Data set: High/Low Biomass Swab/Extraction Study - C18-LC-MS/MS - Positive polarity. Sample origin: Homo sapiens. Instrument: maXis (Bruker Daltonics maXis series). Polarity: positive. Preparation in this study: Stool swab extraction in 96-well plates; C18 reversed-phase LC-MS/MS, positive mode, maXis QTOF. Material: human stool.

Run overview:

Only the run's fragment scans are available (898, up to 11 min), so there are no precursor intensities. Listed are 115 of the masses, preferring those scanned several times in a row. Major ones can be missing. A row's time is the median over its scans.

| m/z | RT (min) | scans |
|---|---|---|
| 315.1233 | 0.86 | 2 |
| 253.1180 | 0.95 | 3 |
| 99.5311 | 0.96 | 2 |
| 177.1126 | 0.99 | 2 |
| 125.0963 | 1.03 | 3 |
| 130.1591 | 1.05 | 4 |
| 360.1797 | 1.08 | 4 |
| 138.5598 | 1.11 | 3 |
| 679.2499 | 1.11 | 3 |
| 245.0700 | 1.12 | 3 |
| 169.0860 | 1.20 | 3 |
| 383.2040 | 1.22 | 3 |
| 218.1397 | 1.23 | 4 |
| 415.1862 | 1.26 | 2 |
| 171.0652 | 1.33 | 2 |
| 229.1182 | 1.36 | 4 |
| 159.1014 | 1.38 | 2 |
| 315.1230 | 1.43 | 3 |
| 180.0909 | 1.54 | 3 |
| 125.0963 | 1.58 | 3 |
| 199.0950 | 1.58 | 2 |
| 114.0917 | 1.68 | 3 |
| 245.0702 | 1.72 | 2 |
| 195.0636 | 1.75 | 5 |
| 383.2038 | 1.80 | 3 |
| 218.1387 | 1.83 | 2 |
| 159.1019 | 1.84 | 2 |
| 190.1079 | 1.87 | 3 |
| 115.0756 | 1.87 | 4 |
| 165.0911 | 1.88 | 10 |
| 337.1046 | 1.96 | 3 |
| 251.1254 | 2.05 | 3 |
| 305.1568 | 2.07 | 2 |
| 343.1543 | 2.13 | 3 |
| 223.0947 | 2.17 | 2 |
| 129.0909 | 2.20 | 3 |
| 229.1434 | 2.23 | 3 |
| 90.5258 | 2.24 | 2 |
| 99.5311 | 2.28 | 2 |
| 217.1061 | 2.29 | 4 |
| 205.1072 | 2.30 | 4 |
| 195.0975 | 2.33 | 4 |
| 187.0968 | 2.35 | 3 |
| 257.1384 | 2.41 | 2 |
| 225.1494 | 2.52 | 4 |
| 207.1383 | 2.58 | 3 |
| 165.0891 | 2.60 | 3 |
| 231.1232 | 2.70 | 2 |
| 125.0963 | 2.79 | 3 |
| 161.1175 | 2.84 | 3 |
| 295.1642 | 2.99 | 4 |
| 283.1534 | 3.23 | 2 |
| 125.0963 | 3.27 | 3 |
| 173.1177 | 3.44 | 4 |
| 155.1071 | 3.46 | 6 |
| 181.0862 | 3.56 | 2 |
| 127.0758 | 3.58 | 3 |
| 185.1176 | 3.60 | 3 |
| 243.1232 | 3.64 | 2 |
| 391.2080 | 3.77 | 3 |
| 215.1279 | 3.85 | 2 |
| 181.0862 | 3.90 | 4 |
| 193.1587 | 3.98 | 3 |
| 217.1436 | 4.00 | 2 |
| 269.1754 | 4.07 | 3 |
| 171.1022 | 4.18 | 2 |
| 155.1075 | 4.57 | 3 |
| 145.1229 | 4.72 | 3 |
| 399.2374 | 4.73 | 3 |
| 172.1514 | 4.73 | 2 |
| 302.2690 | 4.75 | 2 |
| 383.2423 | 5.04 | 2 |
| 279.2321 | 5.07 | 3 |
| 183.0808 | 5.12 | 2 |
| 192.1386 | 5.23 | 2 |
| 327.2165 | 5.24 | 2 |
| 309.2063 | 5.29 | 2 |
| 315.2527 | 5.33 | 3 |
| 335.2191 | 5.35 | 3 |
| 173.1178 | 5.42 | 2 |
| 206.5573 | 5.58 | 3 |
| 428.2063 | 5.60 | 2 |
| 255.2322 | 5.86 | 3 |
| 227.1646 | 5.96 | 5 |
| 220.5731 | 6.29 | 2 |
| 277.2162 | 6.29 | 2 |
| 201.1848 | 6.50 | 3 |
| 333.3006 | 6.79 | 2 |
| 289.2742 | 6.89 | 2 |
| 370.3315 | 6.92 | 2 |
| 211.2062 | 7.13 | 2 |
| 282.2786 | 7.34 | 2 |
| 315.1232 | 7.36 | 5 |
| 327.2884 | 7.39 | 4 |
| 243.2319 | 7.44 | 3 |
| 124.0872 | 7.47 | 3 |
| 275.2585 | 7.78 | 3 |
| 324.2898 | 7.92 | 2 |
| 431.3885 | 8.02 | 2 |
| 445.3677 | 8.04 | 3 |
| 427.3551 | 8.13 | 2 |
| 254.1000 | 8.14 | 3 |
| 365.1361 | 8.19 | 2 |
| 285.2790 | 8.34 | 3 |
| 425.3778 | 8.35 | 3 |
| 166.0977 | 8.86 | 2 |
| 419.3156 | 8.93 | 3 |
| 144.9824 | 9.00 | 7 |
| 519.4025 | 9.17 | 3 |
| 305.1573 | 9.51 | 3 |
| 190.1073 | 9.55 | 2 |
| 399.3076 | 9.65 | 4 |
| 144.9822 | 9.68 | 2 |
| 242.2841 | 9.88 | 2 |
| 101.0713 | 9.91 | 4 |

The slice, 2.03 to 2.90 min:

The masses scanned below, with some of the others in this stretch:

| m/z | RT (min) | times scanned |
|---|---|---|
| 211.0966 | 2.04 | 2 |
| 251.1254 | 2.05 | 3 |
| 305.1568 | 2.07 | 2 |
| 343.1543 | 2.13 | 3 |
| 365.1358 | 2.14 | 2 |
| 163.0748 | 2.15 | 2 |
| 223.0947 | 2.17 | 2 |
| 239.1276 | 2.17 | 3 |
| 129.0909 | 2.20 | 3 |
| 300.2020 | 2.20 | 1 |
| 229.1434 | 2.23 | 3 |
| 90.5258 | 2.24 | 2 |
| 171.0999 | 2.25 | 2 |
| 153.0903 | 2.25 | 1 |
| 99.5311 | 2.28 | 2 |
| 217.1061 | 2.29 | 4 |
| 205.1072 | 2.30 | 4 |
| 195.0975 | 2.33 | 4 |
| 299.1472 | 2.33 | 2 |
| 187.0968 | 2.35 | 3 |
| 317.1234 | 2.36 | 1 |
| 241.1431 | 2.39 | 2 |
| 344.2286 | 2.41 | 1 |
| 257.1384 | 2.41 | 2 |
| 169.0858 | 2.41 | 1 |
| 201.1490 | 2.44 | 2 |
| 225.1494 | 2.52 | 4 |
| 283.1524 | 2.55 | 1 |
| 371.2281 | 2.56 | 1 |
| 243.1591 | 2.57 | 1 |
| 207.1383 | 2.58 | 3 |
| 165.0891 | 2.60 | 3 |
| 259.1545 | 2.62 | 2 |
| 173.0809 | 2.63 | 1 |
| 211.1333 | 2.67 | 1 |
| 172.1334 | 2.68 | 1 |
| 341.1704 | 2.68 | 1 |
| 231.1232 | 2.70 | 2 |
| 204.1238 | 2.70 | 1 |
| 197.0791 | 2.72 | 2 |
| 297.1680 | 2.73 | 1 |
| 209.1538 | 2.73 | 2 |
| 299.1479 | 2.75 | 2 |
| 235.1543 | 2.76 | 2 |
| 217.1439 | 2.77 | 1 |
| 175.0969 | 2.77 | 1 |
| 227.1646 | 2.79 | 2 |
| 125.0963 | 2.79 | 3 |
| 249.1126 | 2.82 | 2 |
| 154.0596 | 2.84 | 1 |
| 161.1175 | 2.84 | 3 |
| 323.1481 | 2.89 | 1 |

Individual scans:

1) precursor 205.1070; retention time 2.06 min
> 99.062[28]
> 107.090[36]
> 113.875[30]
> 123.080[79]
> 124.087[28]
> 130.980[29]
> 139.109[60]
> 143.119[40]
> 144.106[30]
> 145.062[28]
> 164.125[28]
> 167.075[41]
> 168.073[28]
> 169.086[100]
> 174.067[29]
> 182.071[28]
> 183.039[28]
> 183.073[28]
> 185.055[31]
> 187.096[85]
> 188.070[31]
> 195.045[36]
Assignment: Mass differences fit H2O to 187.096, 2 H2O to 169.086. Tentative formulas, best first: C9H17O5+ 0.48. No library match.

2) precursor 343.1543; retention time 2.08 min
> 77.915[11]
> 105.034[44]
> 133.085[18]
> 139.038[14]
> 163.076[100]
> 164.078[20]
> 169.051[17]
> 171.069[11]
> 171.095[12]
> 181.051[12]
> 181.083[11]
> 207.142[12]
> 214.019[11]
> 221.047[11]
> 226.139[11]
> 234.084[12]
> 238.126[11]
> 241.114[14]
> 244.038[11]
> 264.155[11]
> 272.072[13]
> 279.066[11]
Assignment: Likely formula C20H22O5 ([M+H]+, ion C20H23O5+).

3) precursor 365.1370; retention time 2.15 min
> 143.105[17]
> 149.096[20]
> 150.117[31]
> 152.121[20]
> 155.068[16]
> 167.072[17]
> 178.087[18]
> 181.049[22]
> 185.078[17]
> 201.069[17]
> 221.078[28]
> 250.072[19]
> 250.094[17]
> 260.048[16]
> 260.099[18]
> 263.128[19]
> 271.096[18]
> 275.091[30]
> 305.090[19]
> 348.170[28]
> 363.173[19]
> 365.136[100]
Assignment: Elutes with scan 2, and together they fit one molecule, C20H22O5, as [M+H]+ there and [M+Na]+ here. That would make the ion C20H22NaO5+.

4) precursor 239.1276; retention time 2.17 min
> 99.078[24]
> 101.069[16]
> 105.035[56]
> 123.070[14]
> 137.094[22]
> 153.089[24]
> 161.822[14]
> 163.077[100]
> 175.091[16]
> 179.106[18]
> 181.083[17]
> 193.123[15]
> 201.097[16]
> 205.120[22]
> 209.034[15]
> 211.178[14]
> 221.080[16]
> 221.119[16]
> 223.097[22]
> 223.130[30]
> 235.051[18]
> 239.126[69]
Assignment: Tentative composition C13H19O4+.

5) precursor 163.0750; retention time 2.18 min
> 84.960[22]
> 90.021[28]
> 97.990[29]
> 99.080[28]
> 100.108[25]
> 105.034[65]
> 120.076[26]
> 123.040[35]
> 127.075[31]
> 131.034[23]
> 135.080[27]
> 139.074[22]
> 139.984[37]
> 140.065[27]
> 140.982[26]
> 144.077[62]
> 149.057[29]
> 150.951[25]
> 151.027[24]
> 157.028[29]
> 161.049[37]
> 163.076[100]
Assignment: Tentative composition C10H11O2+. This scan alone may not settle the call. Some main peaks are unassigned, so the spectrum may be mixed.

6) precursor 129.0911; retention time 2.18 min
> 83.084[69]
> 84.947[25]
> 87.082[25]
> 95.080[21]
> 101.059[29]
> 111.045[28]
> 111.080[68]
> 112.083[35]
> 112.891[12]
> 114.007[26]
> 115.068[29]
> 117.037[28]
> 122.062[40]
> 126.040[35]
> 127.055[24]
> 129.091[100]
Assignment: Tentative composition C7H13O2+.

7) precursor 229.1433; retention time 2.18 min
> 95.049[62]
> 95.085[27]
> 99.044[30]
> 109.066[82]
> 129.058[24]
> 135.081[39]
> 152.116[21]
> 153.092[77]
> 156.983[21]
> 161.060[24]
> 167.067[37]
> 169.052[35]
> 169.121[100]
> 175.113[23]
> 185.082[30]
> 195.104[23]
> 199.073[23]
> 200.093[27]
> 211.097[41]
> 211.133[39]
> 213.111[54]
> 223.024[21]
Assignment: Tentative composition C12H21O4+. Confidence 0.86.
Assigned peaks:
- m/z 213.111 C11H17O4+ (loss of CH4)
- m/z 211.133 C12H19O3+ (loss of H2O)
- m/z 185.082 C9H13O4+ (loss of C3H8)
- m/z 175.113 C12H15O+ (loss of 3 H2O)
- m/z 169.121 C10H17O2+ (loss of C2H4O2)
- m/z 153.092 C9H13O2+ (loss of C3H8O2)
- m/z 135.081 C9H11O+
- m/z 109.066 C7H9O+
- m/z 99.044 C5H7O2+
- m/z 95.085 C7H11+
- m/z 95.049 C6H7O+

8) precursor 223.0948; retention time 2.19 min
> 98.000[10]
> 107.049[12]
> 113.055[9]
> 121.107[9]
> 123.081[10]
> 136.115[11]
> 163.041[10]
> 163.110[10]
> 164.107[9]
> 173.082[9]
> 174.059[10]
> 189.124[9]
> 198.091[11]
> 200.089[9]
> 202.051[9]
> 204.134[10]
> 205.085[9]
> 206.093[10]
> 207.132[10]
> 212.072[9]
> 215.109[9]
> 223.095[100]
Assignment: Tentative composition C10H16NaO4+. This ion alone may not settle the call.

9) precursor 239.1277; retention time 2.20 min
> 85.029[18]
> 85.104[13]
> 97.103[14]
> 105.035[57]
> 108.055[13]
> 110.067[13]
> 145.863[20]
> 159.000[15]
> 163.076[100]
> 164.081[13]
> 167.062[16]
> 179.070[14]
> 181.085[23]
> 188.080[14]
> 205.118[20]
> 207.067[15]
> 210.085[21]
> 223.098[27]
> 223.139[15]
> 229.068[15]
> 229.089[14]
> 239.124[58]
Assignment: Tentative formulas, best first: C13H19O4+ 0.89. The first would be C13H18O4 as [M+H]+. Under C13H19O4+: assigned product ions: 223.098 C12H15O4+, 181.085 C10H13O3+, 179.070 C10H11O3+, 163.076 C10H11O2+, 105.035 C7H5O+, 97.103 C7H13+, 85.029 C4H5O2+. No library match.

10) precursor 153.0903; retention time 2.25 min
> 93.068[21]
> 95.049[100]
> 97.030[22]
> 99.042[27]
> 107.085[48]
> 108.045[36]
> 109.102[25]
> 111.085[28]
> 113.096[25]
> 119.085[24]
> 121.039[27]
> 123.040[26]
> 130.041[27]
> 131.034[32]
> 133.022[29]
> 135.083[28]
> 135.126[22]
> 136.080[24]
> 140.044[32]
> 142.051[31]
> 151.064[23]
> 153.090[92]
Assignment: Tentative composition C9H13O2+.

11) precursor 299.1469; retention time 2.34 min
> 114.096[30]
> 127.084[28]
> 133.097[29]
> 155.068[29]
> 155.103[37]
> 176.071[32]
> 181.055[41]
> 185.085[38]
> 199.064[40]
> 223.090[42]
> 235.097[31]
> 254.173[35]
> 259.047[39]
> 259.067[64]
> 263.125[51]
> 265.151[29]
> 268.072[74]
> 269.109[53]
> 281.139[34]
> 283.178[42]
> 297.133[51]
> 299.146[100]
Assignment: Tentative composition C13H24NaO6+. This spectrum alone may not be enough to confirm it. Some main peaks are unassigned, so the spectrum may be mixed.

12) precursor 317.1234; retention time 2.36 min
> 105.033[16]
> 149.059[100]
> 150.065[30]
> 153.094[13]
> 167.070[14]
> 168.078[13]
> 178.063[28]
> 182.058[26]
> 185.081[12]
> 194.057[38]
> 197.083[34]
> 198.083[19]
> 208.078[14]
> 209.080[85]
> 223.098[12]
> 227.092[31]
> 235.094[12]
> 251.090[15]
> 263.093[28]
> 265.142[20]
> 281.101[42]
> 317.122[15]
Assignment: Likely formula C14H20O8 ([M+H]+, ion C14H21O8+). Confidence 0.94.
Assigned peaks:
- m/z 317.122 precursor
- m/z 281.101 C14H17O6+ (loss of 2 H2O)
- m/z 263.093 C14H15O5+ (loss of 3 H2O)
- m/z 251.090 C13H15O5+
- m/z 235.094 C13H15O4+
- m/z 227.092 C11H15O5+ (loss of C3H6O3)
- m/z 223.098 C12H15O4+ (loss of C2H6O4)
- m/z 209.080 C11H13O4+
- m/z 197.083 C10H13O4+
- m/z 185.081 C9H13O4+
- m/z 167.070 C9H11O3+
- m/z 149.059 C9H9O2+
- m/z 105.033 C7H5O+

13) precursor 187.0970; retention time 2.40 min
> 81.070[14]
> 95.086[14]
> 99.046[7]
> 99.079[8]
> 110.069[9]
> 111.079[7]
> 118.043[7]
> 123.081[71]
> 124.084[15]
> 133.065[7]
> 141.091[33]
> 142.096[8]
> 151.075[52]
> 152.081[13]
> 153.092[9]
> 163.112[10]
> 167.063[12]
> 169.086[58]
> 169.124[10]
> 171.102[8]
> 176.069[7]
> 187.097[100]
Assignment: The ion is C9H15O4+. Confidence 1.00.
Assigned peaks:
- m/z 187.097 precursor
- m/z 169.086 C9H13O3+ (loss of H2O)
- m/z 151.075 C9H11O2+ (loss of 2 H2O)
- m/z 141.091 C8H13O2+ (loss of CH2O2)
- m/z 133.065 C9H9O+ (loss of 3 H2O)
- m/z 123.081 C8H11O+ (loss of CH2O2 + H2O)
- m/z 111.079 C7H11O+ (loss of C2H4O3)
- m/z 95.086 C7H11+ (loss of C2H4O4)
- m/z 81.070 C6H9+

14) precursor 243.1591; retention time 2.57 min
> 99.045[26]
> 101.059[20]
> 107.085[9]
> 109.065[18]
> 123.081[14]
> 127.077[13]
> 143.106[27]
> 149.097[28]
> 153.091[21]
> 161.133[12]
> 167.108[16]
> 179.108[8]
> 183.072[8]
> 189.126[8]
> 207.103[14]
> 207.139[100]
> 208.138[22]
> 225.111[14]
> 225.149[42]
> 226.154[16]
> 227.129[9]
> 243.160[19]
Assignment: Likely formula C13H22O4 ([M+H]+, ion C13H23O4+). Confidence 0.94.
Assigned peaks:
- m/z 243.160 precursor
- m/z 227.129 C12H19O4+ (loss of CH4)
- m/z 225.149 C13H21O3+ (loss of H2O)
- m/z 207.139 C13H19O2+ (loss of 2 H2O)
- m/z 179.108 C11H15O2+
- m/z 167.108 C10H15O2+ (loss of C3H8O2)
- m/z 161.133 C12H17+
- m/z 153.091 C9H13O2+ (loss of C4H10O2)
- m/z 149.097 C10H13O+
- m/z 143.106 C8H15O2+
- m/z 127.077 C7H11O2+
- m/z 123.081 C8H11O+
- m/z 109.065 C7H9O+
- m/z 107.085 C8H11+
- m/z 101.059 C5H9O2+
- m/z 99.045 C5H7O2+

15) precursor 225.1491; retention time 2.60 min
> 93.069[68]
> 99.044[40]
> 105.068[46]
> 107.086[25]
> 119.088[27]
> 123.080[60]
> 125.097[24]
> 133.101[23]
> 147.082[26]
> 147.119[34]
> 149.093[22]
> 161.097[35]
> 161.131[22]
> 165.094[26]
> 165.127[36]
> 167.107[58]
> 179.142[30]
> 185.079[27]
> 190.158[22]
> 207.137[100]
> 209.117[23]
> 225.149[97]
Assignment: Appears at about the same time as scan 14, and the two masses fit one molecule, C13H22O4, as [M+H]+ there and [M+H-H2O]+ here. So this ion is probably C13H21O3+.
Assigned peaks:
- m/z 225.149 precursor
- m/z 209.117 C12H17O3+ (loss of CH4)
- m/z 207.137 C13H19O2+ (loss of H2O)
- m/z 179.142 C12H19O+ (loss of CH2O2)
- m/z 167.107 C10H15O2+ (loss of C3H6O)
- m/z 165.127 C11H17O+ (loss of C2H4O2)
- m/z 161.131 C12H17+ (loss of CH2O2 + H2O)
- m/z 161.097 C11H13O+
- m/z 147.082 C10H11O+
- m/z 133.101 C10H13+ (loss of C3H8O3)
- m/z 125.097 C8H13O+
- m/z 123.080 C8H11O+
- m/z 107.086 C8H11+
- m/z 99.044 C5H7O2+
- m/z 93.069 C7H9+

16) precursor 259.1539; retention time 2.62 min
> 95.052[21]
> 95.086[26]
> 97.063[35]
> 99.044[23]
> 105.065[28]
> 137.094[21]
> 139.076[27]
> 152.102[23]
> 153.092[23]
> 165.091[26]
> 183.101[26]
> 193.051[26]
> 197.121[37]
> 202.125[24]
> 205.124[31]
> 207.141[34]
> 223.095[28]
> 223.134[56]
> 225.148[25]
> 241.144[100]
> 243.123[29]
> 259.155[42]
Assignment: Tentative composition C13H23O5+.

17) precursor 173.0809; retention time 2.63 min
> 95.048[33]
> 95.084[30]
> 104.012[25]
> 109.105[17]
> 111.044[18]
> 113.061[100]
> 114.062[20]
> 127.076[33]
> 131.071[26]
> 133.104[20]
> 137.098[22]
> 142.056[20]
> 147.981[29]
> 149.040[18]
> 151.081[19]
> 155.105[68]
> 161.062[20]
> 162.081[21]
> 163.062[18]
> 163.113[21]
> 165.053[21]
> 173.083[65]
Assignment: Mass differences fit C2H2O to 131.071, CH2O2 to 127.076, C2H4O2 to 113.061. No confident formula. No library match.

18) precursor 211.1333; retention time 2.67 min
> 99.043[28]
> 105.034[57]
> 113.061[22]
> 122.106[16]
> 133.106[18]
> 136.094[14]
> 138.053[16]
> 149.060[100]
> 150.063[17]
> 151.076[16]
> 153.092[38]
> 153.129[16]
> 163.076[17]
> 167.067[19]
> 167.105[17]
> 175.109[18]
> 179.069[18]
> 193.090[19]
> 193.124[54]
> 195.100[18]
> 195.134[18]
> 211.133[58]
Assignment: The ion is C12H19O3+. Confidence 0.97.
Assigned peaks:
- m/z 211.133 precursor
- m/z 195.100 C11H15O3+ (loss of CH4)
- m/z 193.124 C12H17O2+ (loss of H2O)
- m/z 167.105 C10H15O2+ (loss of C2H4O)
- m/z 163.076 C10H11O2+
- m/z 153.129 C10H17O+ (loss of C2H2O2)
- m/z 153.092 C9H13O2+ (loss of C3H6O)
- m/z 151.076 C9H11O2+ (loss of C3H8O)
- m/z 149.060 C9H9O2+
- m/z 113.061 C6H9O2+ (loss of C6H10O)
- m/z 105.034 C7H5O+

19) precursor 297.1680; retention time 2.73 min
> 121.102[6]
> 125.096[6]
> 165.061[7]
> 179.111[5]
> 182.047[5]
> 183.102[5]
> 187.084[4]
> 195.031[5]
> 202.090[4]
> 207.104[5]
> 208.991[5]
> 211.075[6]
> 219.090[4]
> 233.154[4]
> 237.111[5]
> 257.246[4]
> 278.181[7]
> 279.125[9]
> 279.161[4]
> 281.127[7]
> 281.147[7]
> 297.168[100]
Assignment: Tentative composition C16H25O5+. This spectrum alone may not be enough to confirm it.

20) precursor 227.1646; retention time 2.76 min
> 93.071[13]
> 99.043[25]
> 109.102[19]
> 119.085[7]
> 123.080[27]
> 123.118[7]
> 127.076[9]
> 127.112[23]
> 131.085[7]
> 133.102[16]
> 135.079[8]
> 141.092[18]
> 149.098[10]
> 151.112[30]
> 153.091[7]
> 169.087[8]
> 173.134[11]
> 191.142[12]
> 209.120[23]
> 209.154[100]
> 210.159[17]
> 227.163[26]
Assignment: The ion is C13H23O3+. Confidence 1.00.
Assigned peaks:
- m/z 227.163 precursor
- m/z 209.154 C13H21O2+ (loss of H2O)
- m/z 191.142 C13H19O+ (loss of 2 H2O)
- m/z 169.087 C9H13O3+ (loss of C4H10)
- m/z 153.091 C9H13O2+ (loss of C4H10O)
- m/z 151.112 C10H15O+ (loss of C3H8O2)
- m/z 141.092 C8H13O2+ (loss of C5H10O)
- m/z 133.102 C10H13+
- m/z 131.085 C10H11+
- m/z 127.112 C8H15O+
- m/z 127.076 C7H11O2+
- m/z 123.118 C9H15+
- m/z 123.080 C8H11O+
- m/z 119.085 C9H11+
- m/z 109.102 C8H13+
- m/z 99.043 C5H7O2+
- m/z 93.071 C7H9+

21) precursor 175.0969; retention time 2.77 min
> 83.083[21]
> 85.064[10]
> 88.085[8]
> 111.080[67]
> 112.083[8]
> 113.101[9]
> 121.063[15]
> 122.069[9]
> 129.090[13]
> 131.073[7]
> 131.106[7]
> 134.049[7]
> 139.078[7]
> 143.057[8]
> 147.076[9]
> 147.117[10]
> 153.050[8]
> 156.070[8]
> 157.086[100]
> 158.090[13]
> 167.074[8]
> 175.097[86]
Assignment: Likely formula C8H14O4 ([M+H]+, ion C8H15O4+). Confidence 0.92.
Assigned peaks:
- m/z 175.097 precursor
- m/z 157.086 C8H13O3+ (loss of H2O)
- m/z 131.106 C7H15O2+ (loss of CO2)
- m/z 129.090 C7H13O2+ (loss of CH2O2)
- m/z 111.080 C7H11O+ (loss of CH2O2 + H2O)
- m/z 85.064 C5H9O+ (loss of C3H6O3)

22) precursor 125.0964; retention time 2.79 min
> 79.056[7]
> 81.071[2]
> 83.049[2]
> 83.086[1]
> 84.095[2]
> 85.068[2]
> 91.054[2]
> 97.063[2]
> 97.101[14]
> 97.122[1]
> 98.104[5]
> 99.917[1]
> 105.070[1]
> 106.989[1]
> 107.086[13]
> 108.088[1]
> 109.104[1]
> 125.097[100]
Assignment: The ion is C8H13O+. Possibly formed in the source. Confidence 1.00.
Assigned peaks:
- m/z 125.097 precursor
- m/z 107.086 C8H11+ (loss of H2O)
- m/z 97.101 C7H13+ (loss of CO)
- m/z 91.054 C7H7+
- m/z 83.086 C6H11+ (loss of C2H2O)
- m/z 83.049 C5H7O+ (loss of C3H6)
- m/z 81.071 C6H9+ (loss of C2H4O)

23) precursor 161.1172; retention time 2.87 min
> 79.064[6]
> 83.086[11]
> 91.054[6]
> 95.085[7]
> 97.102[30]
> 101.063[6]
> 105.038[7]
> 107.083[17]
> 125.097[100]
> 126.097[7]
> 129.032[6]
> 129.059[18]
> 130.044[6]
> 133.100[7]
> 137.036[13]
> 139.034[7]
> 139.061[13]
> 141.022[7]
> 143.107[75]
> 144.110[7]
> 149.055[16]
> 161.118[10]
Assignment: Likely formula C8H16O3 ([M+H]+, ion C8H17O3+). Confidence 0.93.
Possible structures for C8H16O3 [M+H]+ (probability):
- 3-Hydroxyoctanoic acid, CCCCCC(O)CC(=O)O: 17%
- 1,2-dihydroxy-5-methylheptan-4-one, CCC(C)C(=O)CC(O)CO: 13%
- 2,6-dihydroxy-2-methylheptan-3-one, CC(O)CCC(=O)C(C)(C)O: 4%
- something else: 66%
Assigned peaks:
- m/z 161.118 precursor
- m/z 143.107 C8H15O2+ (loss of H2O)
- m/z 125.097 C8H13O+ (loss of 2 H2O)
- m/z 97.102 C7H13+ (loss of CH2O2 + H2O)
- m/z 95.085 C7H11+
- m/z 91.054 C7H7+
- m/z 83.086 C6H11+ (loss of C2H6O3)

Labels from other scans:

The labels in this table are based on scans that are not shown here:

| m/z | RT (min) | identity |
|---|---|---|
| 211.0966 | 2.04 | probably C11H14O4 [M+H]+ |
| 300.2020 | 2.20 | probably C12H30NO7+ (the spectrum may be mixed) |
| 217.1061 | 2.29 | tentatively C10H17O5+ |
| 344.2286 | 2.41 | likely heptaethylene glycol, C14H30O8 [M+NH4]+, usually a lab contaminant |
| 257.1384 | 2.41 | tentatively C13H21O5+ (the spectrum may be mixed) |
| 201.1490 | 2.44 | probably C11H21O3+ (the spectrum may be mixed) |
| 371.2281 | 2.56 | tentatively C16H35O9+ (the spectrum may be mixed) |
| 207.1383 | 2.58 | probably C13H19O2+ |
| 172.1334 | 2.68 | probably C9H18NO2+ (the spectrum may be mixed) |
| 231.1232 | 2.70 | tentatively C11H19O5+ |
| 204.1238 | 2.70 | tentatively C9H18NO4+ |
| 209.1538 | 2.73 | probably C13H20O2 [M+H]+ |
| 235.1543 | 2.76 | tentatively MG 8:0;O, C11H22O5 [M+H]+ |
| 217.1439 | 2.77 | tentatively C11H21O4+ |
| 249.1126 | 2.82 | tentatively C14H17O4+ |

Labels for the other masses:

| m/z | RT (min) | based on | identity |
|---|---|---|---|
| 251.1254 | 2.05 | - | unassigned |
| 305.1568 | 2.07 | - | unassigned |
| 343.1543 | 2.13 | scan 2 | probably C20H22O5 [M+H]+ |
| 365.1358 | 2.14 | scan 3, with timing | probably [M+Na]+ of the molecule that gives 343.1543 (C20H22O5) |
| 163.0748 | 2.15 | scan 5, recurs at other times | tentatively C10H11O2+ (the spectrum may be mixed) (perhaps background, or a peak's tail) |
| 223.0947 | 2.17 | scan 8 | tentatively C10H16NaO4+ |
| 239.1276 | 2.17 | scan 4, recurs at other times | tentatively C13H19O4+ (perhaps background, or a peak's tail) |
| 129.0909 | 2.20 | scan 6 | tentatively C7H13O2+ |
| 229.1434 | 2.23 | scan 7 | tentatively C12H21O4+ |
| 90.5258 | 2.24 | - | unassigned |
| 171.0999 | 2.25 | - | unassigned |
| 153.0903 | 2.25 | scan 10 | tentatively C9H13O2+ |
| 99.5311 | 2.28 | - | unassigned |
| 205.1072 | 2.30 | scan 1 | unassigned |
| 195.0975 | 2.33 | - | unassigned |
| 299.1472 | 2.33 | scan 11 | tentatively C13H24NaO6+ (the spectrum may be mixed) |
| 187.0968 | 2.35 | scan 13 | C9H15O4+ |
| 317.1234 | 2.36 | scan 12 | probably C14H20O8 [M+H]+ |
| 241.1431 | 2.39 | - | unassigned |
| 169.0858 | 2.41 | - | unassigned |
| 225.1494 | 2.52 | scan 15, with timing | probably [M+H-H2O]+ of the molecule that gives 243.1591 (C13H22O4) |
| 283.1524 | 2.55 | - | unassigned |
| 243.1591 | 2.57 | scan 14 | probably C13H22O4 [M+H]+ |
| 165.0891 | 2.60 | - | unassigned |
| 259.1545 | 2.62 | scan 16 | tentatively C13H23O5+ |
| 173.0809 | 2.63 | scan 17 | unassigned |
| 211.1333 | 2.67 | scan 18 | C12H19O3+ |
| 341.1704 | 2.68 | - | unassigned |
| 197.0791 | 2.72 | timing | probably [M+Na]+ of the molecule that gives 175.0969 (C8H14O4) |
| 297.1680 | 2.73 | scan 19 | tentatively C16H25O5+ |
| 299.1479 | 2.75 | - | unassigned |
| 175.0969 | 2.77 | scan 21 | probably C8H14O4 [M+H]+ |
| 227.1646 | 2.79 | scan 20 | C13H23O3+ |
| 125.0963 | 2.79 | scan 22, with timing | probably [M+H-2H2O]+ of the molecule that gives 161.1175 (C8H16O3) |
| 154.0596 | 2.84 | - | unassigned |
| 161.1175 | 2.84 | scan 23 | probably C8H16O3 [M+H]+ |
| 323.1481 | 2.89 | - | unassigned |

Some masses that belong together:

- At 2.13 min, 2 masses probably come from one molecule, C20H22O5: 343.1543 [M+H]+ and 365.1358 [M+Na]+.
- At 2.57 min, 2 masses probably come from one molecule, C13H22O4: 243.1591 [M+H]+ and 225.1494 [M+H-H2O]+.
- At 2.77 min, 2 masses probably come from one molecule, C8H14O4: 175.0969 [M+H]+ and 197.0791 [M+Na]+.
- At 2.84 min, 2 masses probably come from one molecule, C8H16O3: 161.1175 [M+H]+ and 125.0963 [M+H-2H2O]+.